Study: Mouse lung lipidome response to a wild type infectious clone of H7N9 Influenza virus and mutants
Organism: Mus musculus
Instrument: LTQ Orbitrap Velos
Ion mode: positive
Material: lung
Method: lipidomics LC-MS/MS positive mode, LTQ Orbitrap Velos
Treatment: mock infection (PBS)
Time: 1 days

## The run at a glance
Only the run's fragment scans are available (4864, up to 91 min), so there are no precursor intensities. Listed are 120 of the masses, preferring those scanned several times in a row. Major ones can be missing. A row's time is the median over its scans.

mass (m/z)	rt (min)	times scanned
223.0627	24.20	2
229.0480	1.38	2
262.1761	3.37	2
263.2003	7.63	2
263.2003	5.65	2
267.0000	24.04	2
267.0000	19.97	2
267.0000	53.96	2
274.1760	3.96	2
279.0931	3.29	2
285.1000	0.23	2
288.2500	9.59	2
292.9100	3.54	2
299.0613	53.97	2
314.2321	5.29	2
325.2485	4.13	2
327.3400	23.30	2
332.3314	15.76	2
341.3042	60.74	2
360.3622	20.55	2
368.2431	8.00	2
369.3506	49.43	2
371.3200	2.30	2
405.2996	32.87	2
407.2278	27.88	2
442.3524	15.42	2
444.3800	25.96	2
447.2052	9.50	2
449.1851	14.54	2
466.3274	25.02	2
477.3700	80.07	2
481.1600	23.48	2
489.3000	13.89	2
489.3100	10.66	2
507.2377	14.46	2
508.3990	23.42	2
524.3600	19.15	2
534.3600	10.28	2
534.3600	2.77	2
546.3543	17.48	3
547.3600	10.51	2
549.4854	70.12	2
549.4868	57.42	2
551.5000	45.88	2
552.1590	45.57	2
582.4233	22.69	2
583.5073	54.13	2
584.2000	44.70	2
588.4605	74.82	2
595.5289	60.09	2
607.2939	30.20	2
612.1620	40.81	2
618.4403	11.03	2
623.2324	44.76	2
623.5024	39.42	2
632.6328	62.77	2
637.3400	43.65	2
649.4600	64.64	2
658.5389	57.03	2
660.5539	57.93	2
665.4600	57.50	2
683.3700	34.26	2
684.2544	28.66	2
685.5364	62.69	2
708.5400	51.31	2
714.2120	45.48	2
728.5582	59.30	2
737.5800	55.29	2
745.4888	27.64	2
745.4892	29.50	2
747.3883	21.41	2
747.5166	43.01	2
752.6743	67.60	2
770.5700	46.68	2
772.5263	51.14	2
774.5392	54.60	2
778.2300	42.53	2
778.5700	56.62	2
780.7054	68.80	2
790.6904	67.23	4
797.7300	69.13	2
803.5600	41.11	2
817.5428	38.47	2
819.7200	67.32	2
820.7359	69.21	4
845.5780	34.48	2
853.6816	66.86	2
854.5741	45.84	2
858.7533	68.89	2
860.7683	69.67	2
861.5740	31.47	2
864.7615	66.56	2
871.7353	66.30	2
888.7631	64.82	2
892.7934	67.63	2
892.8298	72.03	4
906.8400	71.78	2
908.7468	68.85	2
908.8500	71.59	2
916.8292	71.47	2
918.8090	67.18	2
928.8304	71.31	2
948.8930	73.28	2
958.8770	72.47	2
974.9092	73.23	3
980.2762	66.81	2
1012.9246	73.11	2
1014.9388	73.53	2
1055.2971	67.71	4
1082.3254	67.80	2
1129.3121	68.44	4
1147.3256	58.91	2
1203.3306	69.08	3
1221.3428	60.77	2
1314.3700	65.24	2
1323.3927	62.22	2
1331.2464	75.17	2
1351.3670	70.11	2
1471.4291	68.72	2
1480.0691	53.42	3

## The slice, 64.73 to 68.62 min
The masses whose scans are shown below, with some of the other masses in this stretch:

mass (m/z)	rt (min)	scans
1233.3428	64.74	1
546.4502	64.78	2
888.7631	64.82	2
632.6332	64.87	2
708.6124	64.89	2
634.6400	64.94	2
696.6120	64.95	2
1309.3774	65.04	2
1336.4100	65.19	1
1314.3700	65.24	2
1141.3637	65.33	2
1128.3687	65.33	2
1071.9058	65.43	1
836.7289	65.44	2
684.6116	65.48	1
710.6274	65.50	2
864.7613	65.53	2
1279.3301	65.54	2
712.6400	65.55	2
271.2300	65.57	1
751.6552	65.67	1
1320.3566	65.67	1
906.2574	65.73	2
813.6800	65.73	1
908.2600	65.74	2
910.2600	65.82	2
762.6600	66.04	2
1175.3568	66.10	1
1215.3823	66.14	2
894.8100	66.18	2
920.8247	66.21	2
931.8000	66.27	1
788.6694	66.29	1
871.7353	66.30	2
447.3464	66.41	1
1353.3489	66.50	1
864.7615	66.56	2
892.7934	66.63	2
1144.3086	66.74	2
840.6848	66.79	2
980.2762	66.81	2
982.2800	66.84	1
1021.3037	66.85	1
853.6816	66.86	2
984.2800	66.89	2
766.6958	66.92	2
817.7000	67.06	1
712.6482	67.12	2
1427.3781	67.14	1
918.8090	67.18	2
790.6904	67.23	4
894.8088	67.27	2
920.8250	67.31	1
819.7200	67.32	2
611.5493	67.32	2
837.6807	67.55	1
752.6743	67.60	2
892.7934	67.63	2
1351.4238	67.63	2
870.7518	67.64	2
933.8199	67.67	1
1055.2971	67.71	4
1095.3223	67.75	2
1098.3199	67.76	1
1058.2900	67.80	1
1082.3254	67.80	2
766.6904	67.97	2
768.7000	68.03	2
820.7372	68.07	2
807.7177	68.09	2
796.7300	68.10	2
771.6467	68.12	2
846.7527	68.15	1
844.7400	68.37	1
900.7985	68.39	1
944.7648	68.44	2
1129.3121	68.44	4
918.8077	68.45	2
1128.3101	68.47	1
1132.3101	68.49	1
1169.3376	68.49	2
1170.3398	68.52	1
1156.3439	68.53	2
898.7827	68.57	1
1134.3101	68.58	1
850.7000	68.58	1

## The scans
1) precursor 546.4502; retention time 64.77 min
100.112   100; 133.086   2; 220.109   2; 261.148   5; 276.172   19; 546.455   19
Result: Tentative composition C34H60NO4+. A better scan would help confirm this. (p = 0.76).
Assigned peaks: m/z 546.455 precursor | m/z 276.172 C17H24O3+• | m/z 261.148 C16H21O3+ | m/z 100.112 C6H14N+

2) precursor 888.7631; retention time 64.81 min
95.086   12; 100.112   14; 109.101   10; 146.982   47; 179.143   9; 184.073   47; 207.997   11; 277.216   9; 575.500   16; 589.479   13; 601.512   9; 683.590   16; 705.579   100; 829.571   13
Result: By mass alone: 109.101 C8H13+, 100.112 C6H14N+, 95.086 C7H11+.

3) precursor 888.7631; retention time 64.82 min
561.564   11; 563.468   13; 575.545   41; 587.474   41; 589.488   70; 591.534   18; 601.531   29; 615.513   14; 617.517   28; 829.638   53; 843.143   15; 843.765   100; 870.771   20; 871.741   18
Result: Tentative composition C55H102NO7+. (p = 0.54).
Assigned peaks: m/z 871.741 C55H99O7+ loss of NH3 | m/z 843.765 C54H101NO5+• | m/z 617.517 C39H69O5+ | m/z 591.534 C38H71O4+ | m/z 563.468 C35H63O5+

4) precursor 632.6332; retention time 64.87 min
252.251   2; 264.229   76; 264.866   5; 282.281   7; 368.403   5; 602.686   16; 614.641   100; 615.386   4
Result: The ion is C42H82NO2+. A better scan would help confirm this. Much of the strong signal is not assigned to this ion.

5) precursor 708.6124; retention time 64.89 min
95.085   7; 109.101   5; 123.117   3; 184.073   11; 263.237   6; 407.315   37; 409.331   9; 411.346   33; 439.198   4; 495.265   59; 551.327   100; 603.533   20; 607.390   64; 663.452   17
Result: The ion is C43H82NO6+. Much of the strong signal is not assigned to this ion.

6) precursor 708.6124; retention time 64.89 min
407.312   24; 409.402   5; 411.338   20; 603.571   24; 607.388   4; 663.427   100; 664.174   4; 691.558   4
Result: Tentative composition C43H82NO6+. Much of the strong signal is not assigned to this ion.

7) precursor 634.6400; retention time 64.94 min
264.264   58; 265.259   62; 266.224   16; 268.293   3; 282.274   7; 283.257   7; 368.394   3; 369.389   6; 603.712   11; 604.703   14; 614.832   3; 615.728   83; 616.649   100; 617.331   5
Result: The ion is C42H82NO2+. What was isolated is the M+2 isotope of that ion.

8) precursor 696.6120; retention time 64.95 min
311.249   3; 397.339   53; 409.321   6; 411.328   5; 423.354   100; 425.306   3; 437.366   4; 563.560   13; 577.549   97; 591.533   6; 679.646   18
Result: The ion is C42H82NO6+. A better scan would help confirm this.

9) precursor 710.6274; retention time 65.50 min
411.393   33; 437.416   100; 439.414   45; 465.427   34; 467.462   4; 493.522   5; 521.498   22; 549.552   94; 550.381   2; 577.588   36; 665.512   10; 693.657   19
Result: The ion is C43H84NO6+. A better scan would help confirm this.

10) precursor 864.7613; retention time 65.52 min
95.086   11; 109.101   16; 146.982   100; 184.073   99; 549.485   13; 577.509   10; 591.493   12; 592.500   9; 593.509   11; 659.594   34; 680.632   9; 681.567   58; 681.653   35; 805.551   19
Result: By mass alone: 109.101 C8H13+, 95.086 C7H11+.

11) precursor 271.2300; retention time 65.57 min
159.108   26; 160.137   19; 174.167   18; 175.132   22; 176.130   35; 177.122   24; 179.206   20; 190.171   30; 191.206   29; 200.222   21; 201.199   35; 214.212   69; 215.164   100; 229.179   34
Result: Unknown.

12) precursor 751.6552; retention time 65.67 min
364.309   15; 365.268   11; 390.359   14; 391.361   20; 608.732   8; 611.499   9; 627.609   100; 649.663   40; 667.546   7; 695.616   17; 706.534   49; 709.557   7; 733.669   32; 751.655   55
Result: Tentative composition C45H87N2O6+. Another ion of the same compound would help confirm this. (p = 0.63).
Assigned peaks: m/z 751.655 precursor | m/z 695.616 C43H83O6+ loss of C2H4N2 | m/z 649.663 C42H85N2O2+ loss of C3H2O4 | m/z 627.609 C43H79O2+ loss of C2H8N2O4 | m/z 611.499 C35H67N2O6+ loss of C10H20 | m/z 390.359 C22H48NO4+ | m/z 365.268 C22H37O4+ | m/z 364.309 C22H40N2O2+•

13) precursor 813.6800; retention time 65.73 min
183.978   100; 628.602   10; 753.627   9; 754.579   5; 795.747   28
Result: Tentative composition C47H94N2O6P+. A better scan would help confirm this.

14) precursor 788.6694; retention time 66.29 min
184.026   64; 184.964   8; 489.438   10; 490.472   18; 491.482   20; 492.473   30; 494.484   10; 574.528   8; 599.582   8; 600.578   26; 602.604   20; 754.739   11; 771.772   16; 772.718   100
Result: Tentative composition C47H91NNaO6+. Another ion of the same compound would help confirm this. Much of the strong signal is not assigned to this ion.

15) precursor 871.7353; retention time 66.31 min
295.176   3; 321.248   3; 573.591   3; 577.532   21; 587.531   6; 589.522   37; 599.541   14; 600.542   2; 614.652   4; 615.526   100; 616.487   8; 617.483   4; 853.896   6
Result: Tentative composition C53H100NaO7+. A better scan would help confirm this.

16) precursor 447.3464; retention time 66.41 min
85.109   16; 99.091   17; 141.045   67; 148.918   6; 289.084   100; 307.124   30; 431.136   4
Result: By mass alone: 141.045 C9H5N2+, 99.091 C5H11N2+.

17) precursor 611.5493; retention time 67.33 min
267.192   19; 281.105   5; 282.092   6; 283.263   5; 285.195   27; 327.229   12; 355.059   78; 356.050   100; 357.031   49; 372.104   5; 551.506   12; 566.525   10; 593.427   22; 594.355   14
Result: Likely siloxane background ion. A better scan would help confirm this. (p = 0.93)

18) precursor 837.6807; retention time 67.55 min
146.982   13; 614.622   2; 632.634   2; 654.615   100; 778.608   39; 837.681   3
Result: Likely the lipid SM 42:1;O2 (C47H95N2O6P, [M+Na]+). (p = 0.83).
Assigned peaks: m/z 837.681 precursor | m/z 778.608 C44H86NNaO6P+ loss of C3H9N | m/z 146.982 C2H5NaO4P+

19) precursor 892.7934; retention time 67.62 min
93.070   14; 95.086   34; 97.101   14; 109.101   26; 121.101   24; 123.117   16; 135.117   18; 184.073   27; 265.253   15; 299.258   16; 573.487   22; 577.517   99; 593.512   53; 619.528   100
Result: C55H106NO7+; most likely C55H102O7 as [M+NH4]+. No structure assigned. (p = 0.86).
Assigned peaks: m/z 619.528 C39H71O5+ | m/z 593.512 C37H69O5+ | m/z 577.517 C37H69O4+ | m/z 299.258 C18H35O3+ | m/z 265.253 C18H33O+ | m/z 135.117 C10H15+ | m/z 123.117 C9H15+ | m/z 121.101 C9H13+ | m/z 109.101 C8H13+ | m/z 97.101 C7H13+ | m/z 95.086 C7H11+ | m/z 93.070 C7H9+
Candidates for C55H102O7 [M+NH4]+, with the chance of each: 0.16 CCCCCC=CCC=CCCCCCCCC(=O)OCC(O)COC(=O)CCCC(CCCCCCCCCCCCC)OC(=O)CCCCCCCCCCCCCCC | 0.04 CCCCCC=CCC=CCCCCCCCC(=O)OC(CO)COC(=O)CCCCCC(CCCCCCCCCCC)OC(=O)CCCCCCCCCCCCCCC | 0.04 CCCCCC=CCC=CCCCCCCCC(=O)OCC(CO)OC(=O)CCCCCC(CCCCCCCCCCC)OC(=O)CCCCCCCCCCCCCCC | 0.04 CCCCCC=CCC=CCCCCCCCC(=O)OCC(CO)OC(=O)CCCCCCCC(CCCCCCCCC)OC(=O)CCCCCCCCCCCCCCC | 0.72 something else

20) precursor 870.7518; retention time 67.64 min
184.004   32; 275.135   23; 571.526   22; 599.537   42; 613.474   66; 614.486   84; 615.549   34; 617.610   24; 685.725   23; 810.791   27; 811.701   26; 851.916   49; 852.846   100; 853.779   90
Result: Tentative composition C55H100NO6+.

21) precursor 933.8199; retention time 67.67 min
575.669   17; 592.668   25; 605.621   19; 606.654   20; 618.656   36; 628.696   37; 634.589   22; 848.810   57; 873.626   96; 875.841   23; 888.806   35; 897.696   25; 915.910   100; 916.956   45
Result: Tentative composition C57H109N2O7+. Another ion of the same compound would help confirm this.

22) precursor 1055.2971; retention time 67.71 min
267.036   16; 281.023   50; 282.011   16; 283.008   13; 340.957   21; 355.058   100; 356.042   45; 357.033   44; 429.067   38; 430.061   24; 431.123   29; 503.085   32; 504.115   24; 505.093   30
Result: Likely siloxane background ion. A better scan would help confirm this. (p = 0.93)

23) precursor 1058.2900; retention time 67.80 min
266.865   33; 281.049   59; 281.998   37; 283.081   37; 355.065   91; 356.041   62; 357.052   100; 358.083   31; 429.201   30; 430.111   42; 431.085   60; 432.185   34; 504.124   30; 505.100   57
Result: Likely siloxane background ion. A better scan would help confirm this. (p = 0.93)

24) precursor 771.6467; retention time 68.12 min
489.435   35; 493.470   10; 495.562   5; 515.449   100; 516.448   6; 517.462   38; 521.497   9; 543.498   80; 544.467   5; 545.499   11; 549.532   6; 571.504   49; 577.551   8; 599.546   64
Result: Tentative composition C47H88NaO6+. A better scan would help confirm this.

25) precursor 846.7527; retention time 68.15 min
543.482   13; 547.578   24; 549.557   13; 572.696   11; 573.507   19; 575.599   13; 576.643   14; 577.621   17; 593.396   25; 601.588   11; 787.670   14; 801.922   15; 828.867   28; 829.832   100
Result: Tentative composition C53H100NO6+.

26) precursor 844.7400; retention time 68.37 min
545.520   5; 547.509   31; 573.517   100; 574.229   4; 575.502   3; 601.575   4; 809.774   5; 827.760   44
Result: Tentative composition C53H98NO6+.

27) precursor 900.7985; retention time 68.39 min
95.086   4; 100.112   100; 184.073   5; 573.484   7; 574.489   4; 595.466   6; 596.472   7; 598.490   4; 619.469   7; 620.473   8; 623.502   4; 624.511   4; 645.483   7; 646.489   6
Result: Tentative composition C57H106NO6+. (p = 0.87).
Assigned peaks: m/z 95.086 C7H11+

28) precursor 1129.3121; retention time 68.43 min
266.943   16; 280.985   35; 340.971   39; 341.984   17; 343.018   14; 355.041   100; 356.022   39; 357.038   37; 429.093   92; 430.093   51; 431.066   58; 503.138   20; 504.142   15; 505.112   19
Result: Likely siloxane background ion. A better scan would help confirm this. (p = 0.93)

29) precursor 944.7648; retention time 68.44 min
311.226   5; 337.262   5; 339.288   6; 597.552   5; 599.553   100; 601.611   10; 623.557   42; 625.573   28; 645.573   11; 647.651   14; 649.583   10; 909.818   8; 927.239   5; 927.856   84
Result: C61H102NO6+; most likely C61H98O6 as [M+NH4]+. No structure assigned. A better scan would help confirm this. (p = 0.78).
Assigned peaks: m/z 647.651 C47H83+ | m/z 625.573 C46H73+ | m/z 623.557 C46H71+ | m/z 599.553 C44H71+ | m/z 339.288 C21H39O3+

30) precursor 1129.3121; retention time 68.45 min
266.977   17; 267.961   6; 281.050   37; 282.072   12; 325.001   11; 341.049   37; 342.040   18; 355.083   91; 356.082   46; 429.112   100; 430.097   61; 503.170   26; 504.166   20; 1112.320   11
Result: Likely siloxane background ion. A better scan would help confirm this. (p = 0.93)

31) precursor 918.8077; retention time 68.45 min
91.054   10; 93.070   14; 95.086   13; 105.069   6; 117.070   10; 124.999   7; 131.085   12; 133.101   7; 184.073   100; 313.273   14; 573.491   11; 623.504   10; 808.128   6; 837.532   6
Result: By mass alone: 133.101 C10H13+, 131.085 C10H11+, 117.070 C9H9+, 105.069 C8H9+, 95.086 C7H11+, 93.070 C7H9+, 91.054 C7H7+.

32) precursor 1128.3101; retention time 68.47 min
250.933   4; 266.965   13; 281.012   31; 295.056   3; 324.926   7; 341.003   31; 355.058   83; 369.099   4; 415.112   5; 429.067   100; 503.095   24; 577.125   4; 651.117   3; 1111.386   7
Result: Likely siloxane background ion. A better scan would help confirm this. (p = 0.93)

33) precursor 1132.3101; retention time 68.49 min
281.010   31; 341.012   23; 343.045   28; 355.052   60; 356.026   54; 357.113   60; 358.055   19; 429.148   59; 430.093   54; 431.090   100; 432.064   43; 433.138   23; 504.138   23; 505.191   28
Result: Likely siloxane background ion. A better scan would help confirm this. (p = 0.93)

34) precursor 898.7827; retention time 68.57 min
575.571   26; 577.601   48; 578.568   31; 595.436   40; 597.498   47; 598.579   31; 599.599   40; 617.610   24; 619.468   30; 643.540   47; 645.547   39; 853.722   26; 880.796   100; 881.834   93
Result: Tentative composition C57H104NO6+.

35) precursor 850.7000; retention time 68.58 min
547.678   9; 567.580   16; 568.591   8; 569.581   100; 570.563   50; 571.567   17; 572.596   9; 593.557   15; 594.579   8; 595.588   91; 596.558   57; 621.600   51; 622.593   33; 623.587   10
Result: Tentative composition C53H94NaO6+. What was isolated is the M+1 isotope of that ion.

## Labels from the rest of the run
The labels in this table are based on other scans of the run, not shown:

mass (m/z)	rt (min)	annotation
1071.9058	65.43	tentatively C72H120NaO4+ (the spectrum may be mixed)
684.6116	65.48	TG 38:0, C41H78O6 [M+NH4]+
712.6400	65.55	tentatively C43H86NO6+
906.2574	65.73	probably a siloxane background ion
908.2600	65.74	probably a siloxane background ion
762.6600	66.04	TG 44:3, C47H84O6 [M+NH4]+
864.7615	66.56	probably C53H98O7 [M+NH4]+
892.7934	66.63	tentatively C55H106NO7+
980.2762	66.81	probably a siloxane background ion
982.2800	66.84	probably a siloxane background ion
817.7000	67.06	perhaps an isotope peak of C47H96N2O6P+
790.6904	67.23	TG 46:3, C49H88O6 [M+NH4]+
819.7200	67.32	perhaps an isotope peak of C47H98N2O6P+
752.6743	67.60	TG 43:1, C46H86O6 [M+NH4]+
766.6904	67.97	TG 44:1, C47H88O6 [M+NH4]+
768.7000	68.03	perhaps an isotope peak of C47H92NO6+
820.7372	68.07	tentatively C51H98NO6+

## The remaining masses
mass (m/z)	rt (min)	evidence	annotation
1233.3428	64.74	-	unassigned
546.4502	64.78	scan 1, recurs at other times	tentatively C34H60NO4+ (perhaps background, or a peak's tail)
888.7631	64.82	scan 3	tentatively C55H102NO7+
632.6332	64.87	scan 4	probably C42H82NO2+ (the spectrum may be mixed)
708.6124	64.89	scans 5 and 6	probably C43H82NO6+ (the spectrum may be mixed)
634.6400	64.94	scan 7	perhaps an isotope peak of C42H82NO2+
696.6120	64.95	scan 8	probably C42H82NO6+
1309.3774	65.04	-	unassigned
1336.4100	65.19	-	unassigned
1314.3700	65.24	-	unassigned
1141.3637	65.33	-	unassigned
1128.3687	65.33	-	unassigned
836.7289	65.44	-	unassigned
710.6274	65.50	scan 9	probably C43H84NO6+
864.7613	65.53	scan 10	unassigned
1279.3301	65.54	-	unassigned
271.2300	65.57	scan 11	unassigned
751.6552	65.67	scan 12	tentatively C45H87N2O6+
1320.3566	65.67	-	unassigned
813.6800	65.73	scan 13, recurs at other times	tentatively C47H94N2O6P+ (perhaps background, or a peak's tail)
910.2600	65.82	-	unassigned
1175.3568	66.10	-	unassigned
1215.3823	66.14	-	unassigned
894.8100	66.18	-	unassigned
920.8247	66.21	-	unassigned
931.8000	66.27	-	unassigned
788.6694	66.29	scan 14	tentatively C47H91NNaO6+ (the spectrum may be mixed)
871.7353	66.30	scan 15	tentatively C53H100NaO7+
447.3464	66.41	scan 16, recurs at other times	unassigned (perhaps background, or a peak's tail)
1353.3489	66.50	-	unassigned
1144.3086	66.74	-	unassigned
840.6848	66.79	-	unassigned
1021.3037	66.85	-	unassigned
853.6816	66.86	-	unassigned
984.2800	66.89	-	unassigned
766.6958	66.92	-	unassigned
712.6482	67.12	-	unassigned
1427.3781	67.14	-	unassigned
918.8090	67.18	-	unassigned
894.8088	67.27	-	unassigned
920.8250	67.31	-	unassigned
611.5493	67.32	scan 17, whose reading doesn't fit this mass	unassigned
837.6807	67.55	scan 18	likely SM 42:1;O2, C47H95N2O6P [M+Na]+
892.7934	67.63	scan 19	probably C55H102O7 [M+NH4]+
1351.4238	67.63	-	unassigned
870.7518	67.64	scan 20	tentatively C55H100NO6+
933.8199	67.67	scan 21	tentatively C57H109N2O7+
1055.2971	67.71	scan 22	probably a siloxane background ion
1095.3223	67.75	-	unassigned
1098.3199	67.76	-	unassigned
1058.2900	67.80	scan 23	probably a siloxane background ion
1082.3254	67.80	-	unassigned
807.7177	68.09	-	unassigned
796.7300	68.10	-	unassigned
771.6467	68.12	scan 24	tentatively C47H88NaO6+
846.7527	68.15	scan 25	tentatively C53H100NO6+
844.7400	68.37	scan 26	tentatively C53H98NO6+
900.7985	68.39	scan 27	tentatively C57H106NO6+
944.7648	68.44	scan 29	probably C61H98O6 [M+NH4]+
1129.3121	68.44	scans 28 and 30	probably a siloxane background ion
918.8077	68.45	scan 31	unassigned
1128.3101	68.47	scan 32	probably a siloxane background ion
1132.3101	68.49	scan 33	probably a siloxane background ion
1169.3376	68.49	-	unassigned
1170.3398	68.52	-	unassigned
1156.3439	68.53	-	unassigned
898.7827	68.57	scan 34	tentatively C57H104NO6+
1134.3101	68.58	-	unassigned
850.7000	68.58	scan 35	perhaps an isotope peak of C53H94NaO6+